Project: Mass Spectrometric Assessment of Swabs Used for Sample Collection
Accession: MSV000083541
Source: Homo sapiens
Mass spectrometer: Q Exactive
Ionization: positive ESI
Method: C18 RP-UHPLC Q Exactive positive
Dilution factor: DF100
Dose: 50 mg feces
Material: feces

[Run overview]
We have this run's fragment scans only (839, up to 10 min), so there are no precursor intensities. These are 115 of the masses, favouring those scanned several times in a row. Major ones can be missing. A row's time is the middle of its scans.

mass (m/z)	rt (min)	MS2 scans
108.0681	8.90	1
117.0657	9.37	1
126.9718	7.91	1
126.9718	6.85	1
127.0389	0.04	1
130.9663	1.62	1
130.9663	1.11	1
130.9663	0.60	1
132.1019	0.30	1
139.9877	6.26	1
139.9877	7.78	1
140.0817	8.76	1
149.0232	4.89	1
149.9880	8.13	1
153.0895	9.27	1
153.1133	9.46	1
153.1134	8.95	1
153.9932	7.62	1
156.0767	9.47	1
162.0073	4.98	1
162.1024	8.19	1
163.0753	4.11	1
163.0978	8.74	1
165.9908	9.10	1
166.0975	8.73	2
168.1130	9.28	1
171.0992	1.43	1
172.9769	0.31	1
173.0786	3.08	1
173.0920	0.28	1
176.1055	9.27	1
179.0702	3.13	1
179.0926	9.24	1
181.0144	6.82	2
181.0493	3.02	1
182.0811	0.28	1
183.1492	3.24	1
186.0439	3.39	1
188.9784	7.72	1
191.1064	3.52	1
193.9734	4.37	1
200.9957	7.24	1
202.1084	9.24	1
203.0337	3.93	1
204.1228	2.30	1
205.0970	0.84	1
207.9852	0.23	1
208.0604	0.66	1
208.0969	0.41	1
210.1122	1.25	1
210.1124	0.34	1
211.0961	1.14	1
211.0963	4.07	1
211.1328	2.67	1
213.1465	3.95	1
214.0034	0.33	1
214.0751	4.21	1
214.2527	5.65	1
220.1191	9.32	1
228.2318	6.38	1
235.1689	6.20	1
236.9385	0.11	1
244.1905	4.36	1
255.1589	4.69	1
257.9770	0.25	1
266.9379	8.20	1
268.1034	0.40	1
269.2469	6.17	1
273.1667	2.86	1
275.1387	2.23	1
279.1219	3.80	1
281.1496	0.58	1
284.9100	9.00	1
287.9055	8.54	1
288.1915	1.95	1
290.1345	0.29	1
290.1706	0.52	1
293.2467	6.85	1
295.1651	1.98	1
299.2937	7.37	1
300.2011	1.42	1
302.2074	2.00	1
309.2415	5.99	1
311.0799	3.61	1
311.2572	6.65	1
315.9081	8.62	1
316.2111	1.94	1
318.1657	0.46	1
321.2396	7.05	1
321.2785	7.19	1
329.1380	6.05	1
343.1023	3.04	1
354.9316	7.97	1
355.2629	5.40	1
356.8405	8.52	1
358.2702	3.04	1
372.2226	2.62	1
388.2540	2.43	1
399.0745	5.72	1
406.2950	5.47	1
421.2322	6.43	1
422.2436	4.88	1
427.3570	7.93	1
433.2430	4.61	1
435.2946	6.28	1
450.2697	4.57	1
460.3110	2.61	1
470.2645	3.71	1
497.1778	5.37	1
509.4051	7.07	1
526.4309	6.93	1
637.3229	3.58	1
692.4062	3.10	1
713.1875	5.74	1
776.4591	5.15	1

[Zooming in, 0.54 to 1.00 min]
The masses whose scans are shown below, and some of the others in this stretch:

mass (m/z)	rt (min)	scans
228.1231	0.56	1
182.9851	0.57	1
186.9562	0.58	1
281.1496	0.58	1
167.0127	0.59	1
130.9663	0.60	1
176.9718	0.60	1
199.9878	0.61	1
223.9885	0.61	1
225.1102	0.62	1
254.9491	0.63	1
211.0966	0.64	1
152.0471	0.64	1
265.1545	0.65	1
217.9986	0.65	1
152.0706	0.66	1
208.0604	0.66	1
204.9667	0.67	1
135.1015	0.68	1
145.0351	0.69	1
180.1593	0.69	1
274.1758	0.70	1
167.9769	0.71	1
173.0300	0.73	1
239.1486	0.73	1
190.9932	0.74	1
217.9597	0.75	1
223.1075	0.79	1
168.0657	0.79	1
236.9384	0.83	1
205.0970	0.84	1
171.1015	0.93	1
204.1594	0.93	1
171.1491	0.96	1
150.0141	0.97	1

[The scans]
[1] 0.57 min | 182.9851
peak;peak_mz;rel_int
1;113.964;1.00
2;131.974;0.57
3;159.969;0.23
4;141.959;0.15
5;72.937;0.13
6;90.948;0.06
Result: Reads as inorganic or metal-containing ion. (p = 0.80)

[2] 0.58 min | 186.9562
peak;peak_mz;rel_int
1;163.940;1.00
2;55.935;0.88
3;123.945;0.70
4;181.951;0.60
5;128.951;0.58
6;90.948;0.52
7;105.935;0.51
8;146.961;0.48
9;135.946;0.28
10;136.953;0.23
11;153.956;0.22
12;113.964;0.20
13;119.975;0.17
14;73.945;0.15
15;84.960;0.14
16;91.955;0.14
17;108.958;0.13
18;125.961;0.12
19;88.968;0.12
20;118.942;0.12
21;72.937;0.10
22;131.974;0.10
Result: Reads as inorganic or metal-containing ion. (p = 0.80)

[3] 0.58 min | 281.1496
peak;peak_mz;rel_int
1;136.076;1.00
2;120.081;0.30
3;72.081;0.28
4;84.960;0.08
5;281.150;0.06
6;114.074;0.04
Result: Tentatively Tyrosyl-Valine, CC(C)C(NC(=O)C(N)Cc1ccc(O)cc1)C(=O)O or a related isomer (C14H20N2O4, [M+H]+). (p = 0.58).
Peaks: m/z 72.081 C4H10N+; m/z 120.081 C8H10N+; m/z 136.076 C8H10NO+; m/z 281.150 C14H21N2O4+ (precursor)

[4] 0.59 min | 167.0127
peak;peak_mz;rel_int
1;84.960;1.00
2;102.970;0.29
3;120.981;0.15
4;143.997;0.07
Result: Reads as inorganic or metal-containing ion. (p = 0.80)

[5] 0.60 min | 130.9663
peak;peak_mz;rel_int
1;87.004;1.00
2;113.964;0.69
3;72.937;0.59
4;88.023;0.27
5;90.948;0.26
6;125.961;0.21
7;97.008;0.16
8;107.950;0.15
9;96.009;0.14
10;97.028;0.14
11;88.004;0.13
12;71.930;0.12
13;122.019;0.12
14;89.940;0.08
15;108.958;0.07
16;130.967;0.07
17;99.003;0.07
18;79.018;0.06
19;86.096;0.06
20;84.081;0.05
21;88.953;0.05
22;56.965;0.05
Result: Reads as iron adduct ion (FeC2H5NO2+). (p = 0.97)

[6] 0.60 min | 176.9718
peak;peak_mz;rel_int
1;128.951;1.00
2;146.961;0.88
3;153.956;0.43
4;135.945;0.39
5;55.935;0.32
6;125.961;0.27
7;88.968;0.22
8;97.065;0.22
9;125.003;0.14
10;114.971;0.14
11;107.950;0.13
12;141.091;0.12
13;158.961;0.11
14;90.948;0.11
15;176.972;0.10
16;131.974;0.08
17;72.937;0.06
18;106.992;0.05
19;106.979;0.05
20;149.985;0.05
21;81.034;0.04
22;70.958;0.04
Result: Reads as inorganic or metal-containing ion. (p = 0.80)

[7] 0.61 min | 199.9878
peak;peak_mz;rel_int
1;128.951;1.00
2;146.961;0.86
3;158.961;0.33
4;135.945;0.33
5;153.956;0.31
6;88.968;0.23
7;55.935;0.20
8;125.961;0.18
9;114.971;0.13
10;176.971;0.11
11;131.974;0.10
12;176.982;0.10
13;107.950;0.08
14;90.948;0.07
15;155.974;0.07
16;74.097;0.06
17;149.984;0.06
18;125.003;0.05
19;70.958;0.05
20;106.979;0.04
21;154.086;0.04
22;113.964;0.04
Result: Reads as inorganic or metal-containing ion. (p = 0.80)

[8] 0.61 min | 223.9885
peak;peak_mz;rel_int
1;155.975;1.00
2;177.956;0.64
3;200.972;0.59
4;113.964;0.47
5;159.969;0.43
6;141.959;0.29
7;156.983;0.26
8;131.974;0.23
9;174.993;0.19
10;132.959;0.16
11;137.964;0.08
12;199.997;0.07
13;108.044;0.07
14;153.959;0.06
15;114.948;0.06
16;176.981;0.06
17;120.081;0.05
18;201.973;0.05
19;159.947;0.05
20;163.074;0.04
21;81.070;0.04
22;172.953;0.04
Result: Reads as inorganic or metal-containing ion. (p = 0.80)

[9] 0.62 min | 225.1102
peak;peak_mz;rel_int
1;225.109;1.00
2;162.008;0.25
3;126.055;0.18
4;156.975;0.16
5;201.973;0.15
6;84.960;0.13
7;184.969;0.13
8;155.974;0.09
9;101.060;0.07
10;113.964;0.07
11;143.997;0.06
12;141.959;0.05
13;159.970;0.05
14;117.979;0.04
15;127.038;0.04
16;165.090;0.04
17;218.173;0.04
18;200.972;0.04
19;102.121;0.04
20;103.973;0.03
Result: Composition C10H18NaO4+; not identified further. Another ion of the same compound would help confirm this. Some main peaks are unassigned, so the spectrum may be mixed.

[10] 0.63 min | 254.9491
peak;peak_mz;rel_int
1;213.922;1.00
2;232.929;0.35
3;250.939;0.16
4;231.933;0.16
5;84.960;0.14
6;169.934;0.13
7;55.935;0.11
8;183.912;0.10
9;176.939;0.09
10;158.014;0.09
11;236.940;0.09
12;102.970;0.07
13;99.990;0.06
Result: Reads as inorganic or metal-containing ion. (p = 0.80)

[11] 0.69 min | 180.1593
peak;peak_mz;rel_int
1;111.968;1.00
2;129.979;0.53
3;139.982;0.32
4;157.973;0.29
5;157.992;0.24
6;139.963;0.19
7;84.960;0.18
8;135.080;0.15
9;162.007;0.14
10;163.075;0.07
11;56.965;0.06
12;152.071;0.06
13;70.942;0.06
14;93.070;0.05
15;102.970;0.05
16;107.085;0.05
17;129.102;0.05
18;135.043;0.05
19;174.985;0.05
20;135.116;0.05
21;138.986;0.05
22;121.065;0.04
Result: Reads as inorganic or metal-containing ion. A better scan would help confirm this. (p = 0.78)

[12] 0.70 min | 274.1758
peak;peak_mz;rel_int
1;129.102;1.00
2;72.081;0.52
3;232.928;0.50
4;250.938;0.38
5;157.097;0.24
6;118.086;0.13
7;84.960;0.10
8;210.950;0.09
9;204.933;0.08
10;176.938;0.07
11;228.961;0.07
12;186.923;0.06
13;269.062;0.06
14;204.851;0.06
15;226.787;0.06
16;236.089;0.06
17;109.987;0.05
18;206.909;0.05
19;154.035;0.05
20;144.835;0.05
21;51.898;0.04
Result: Best ion formula, uncertain: C12H24N3O4+. (p = 0.65).
Peaks: m/z 72.081 C4H10N+; m/z 109.987 C4NO3+; m/z 118.086 C5H12NO2+; m/z 129.102 C6H13N2O+; m/z 157.097 C7H13N2O2+
Structure candidates for C12H23N3O4 [M+H]+, most likely first: Gly-Val-Val, CC(C)C(NC(=O)C(NC(=O)CN)C(C)C)C(=O)O, p=29%; something else, p=71%

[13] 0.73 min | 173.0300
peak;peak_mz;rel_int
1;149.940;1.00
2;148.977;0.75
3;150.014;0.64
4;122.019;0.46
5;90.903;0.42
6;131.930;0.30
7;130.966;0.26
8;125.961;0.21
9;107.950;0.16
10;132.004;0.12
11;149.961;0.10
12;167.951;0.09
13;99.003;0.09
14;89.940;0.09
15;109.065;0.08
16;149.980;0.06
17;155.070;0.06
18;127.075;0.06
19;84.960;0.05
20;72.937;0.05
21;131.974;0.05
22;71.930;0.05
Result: Reads as inorganic or metal-containing ion. (p = 0.80)

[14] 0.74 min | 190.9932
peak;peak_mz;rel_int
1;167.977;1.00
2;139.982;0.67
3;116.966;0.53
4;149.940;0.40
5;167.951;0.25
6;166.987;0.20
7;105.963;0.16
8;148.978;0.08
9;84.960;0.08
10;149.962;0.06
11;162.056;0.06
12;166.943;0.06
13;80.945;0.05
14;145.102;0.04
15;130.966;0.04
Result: Reads as inorganic or metal-containing ion. (p = 0.80)

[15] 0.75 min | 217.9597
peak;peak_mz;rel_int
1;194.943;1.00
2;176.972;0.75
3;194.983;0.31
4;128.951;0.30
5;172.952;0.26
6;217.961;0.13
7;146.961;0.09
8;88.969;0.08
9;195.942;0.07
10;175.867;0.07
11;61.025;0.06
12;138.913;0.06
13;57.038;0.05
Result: Reads as inorganic or metal-containing ion. (p = 0.80)

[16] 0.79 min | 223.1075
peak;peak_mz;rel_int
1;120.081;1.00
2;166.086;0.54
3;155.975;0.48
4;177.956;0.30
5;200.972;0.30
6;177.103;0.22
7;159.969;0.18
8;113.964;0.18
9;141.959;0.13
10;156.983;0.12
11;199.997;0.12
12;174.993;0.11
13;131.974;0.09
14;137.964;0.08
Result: Composition C11H15N2O3+; not identified further. A better scan would help confirm this. Some main peaks are unassigned, so the spectrum may be mixed.

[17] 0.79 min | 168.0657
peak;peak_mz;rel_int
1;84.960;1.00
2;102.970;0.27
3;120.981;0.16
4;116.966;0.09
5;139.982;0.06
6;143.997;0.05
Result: Reads as calcium adduct ion (CaC2H14N3O3+). (p = 0.68)

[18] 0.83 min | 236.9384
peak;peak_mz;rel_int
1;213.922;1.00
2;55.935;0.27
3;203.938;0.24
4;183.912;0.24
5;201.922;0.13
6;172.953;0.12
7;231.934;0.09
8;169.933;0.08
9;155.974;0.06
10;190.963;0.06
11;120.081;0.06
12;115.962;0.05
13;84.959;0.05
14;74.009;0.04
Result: Reads as inorganic or metal-containing ion. (p = 0.80)

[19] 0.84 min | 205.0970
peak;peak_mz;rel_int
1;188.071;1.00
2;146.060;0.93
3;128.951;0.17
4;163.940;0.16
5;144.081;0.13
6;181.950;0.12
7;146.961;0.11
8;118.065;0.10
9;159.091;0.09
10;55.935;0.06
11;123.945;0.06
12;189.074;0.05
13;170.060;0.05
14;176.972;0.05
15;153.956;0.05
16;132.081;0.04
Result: Likely Tryptophan, NC(Cc1c[nH]c2ccccc12)C(=O)O (C11H12N2O2, [M+H]+). (p = 0.83).
Peaks: m/z 118.065 C8H8N+ loss of C3H5NO2; m/z 132.081 C9H10N+ loss of C2H3NO2; m/z 144.081 C10H10N+ loss of CH3NO2; m/z 146.060 C9H8NO+ loss of C2H5NO; m/z 159.091 C10H11N2+ tryptophan immonium; m/z 170.060 C11H8NO+ loss of H2O + NH3; m/z 188.071 C11H10NO2+ loss of NH3
Structure candidates for C11H12N2O2 [M+H]+, most likely first: Tryptophan, NC(Cc1c[nH]c2ccccc12)C(=O)O, p=83%; something else, p=17%

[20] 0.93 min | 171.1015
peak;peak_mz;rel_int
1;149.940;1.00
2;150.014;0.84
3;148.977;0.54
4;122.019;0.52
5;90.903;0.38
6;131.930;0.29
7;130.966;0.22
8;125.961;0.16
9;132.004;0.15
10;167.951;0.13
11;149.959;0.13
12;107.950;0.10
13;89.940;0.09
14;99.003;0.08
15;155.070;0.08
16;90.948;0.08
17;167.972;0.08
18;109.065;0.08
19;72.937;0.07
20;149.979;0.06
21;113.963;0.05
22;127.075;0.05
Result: Composition C9H15O3+; not identified further. A better scan would help confirm this. Some main peaks are unassigned, so the spectrum may be mixed.

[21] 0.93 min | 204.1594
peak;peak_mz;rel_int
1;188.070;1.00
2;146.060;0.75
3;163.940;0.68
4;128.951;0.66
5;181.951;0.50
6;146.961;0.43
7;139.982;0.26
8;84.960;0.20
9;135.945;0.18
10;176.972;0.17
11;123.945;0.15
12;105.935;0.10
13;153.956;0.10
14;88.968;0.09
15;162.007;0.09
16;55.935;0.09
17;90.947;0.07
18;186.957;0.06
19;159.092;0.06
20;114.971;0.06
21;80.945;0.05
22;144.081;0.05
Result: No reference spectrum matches. No confident formula.

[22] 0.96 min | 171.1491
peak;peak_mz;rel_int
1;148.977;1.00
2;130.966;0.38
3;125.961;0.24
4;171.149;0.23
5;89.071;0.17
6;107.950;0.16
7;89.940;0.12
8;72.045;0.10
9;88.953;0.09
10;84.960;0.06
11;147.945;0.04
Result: Best ion formula, uncertain: C9H19N2O+. Some main peaks are unassigned, so the spectrum may be mixed.

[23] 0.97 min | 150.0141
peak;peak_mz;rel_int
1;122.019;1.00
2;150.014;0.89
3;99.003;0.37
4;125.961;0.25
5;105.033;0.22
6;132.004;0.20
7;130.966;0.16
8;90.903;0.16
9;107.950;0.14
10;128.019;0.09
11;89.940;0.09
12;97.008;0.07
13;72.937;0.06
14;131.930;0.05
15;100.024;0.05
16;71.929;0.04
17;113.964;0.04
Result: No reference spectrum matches. No confident formula. Precursor loses H2O to 132.004, CO to 122.019.

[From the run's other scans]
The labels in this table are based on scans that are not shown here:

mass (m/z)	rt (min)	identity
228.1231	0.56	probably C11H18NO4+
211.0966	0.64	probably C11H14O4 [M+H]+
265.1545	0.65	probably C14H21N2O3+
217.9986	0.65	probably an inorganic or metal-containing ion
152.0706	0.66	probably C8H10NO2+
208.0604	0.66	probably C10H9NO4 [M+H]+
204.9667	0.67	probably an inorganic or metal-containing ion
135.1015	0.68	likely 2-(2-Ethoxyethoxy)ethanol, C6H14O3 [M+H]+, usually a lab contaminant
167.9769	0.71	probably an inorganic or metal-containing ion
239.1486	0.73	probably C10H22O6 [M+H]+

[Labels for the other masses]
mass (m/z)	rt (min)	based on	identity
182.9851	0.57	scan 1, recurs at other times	probably an inorganic or metal-containing ion (perhaps background, or a peak's tail)
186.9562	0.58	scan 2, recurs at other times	probably an inorganic or metal-containing ion (perhaps background, or a peak's tail)
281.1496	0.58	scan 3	tentatively Tyrosyl-Valine or an isomer, C14H20N2O4 [M+H]+
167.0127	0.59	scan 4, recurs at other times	probably an inorganic or metal-containing ion (perhaps background, or a peak's tail)
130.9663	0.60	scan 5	probably an iron adduct ion
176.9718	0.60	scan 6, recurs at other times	probably an inorganic or metal-containing ion (perhaps background, or a peak's tail)
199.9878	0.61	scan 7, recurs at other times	probably an inorganic or metal-containing ion (perhaps background, or a peak's tail)
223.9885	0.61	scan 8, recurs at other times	probably an inorganic or metal-containing ion (perhaps background, or a peak's tail)
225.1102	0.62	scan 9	probably C10H18NaO4+ (the spectrum may be mixed)
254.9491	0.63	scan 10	probably an inorganic or metal-containing ion
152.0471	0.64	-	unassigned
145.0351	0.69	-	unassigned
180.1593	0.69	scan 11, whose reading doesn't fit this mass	unassigned
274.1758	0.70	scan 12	tentatively C12H24N3O4+
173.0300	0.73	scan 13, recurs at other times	probably an inorganic or metal-containing ion (perhaps background, or a peak's tail)
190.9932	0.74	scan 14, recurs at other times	probably an inorganic or metal-containing ion (perhaps background, or a peak's tail)
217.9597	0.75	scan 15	probably an inorganic or metal-containing ion
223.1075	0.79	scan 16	probably C11H15N2O3+ (the spectrum may be mixed)
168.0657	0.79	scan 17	probably a calcium adduct ion
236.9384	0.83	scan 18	probably an inorganic or metal-containing ion
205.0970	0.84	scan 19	likely Tryptophan, C11H12N2O2 [M+H]+
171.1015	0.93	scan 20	probably C9H15O3+ (the spectrum may be mixed)
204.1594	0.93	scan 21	unassigned
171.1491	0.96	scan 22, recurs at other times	tentatively C9H19N2O+ (the spectrum may be mixed) (perhaps background, or a peak's tail)
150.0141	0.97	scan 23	unassigned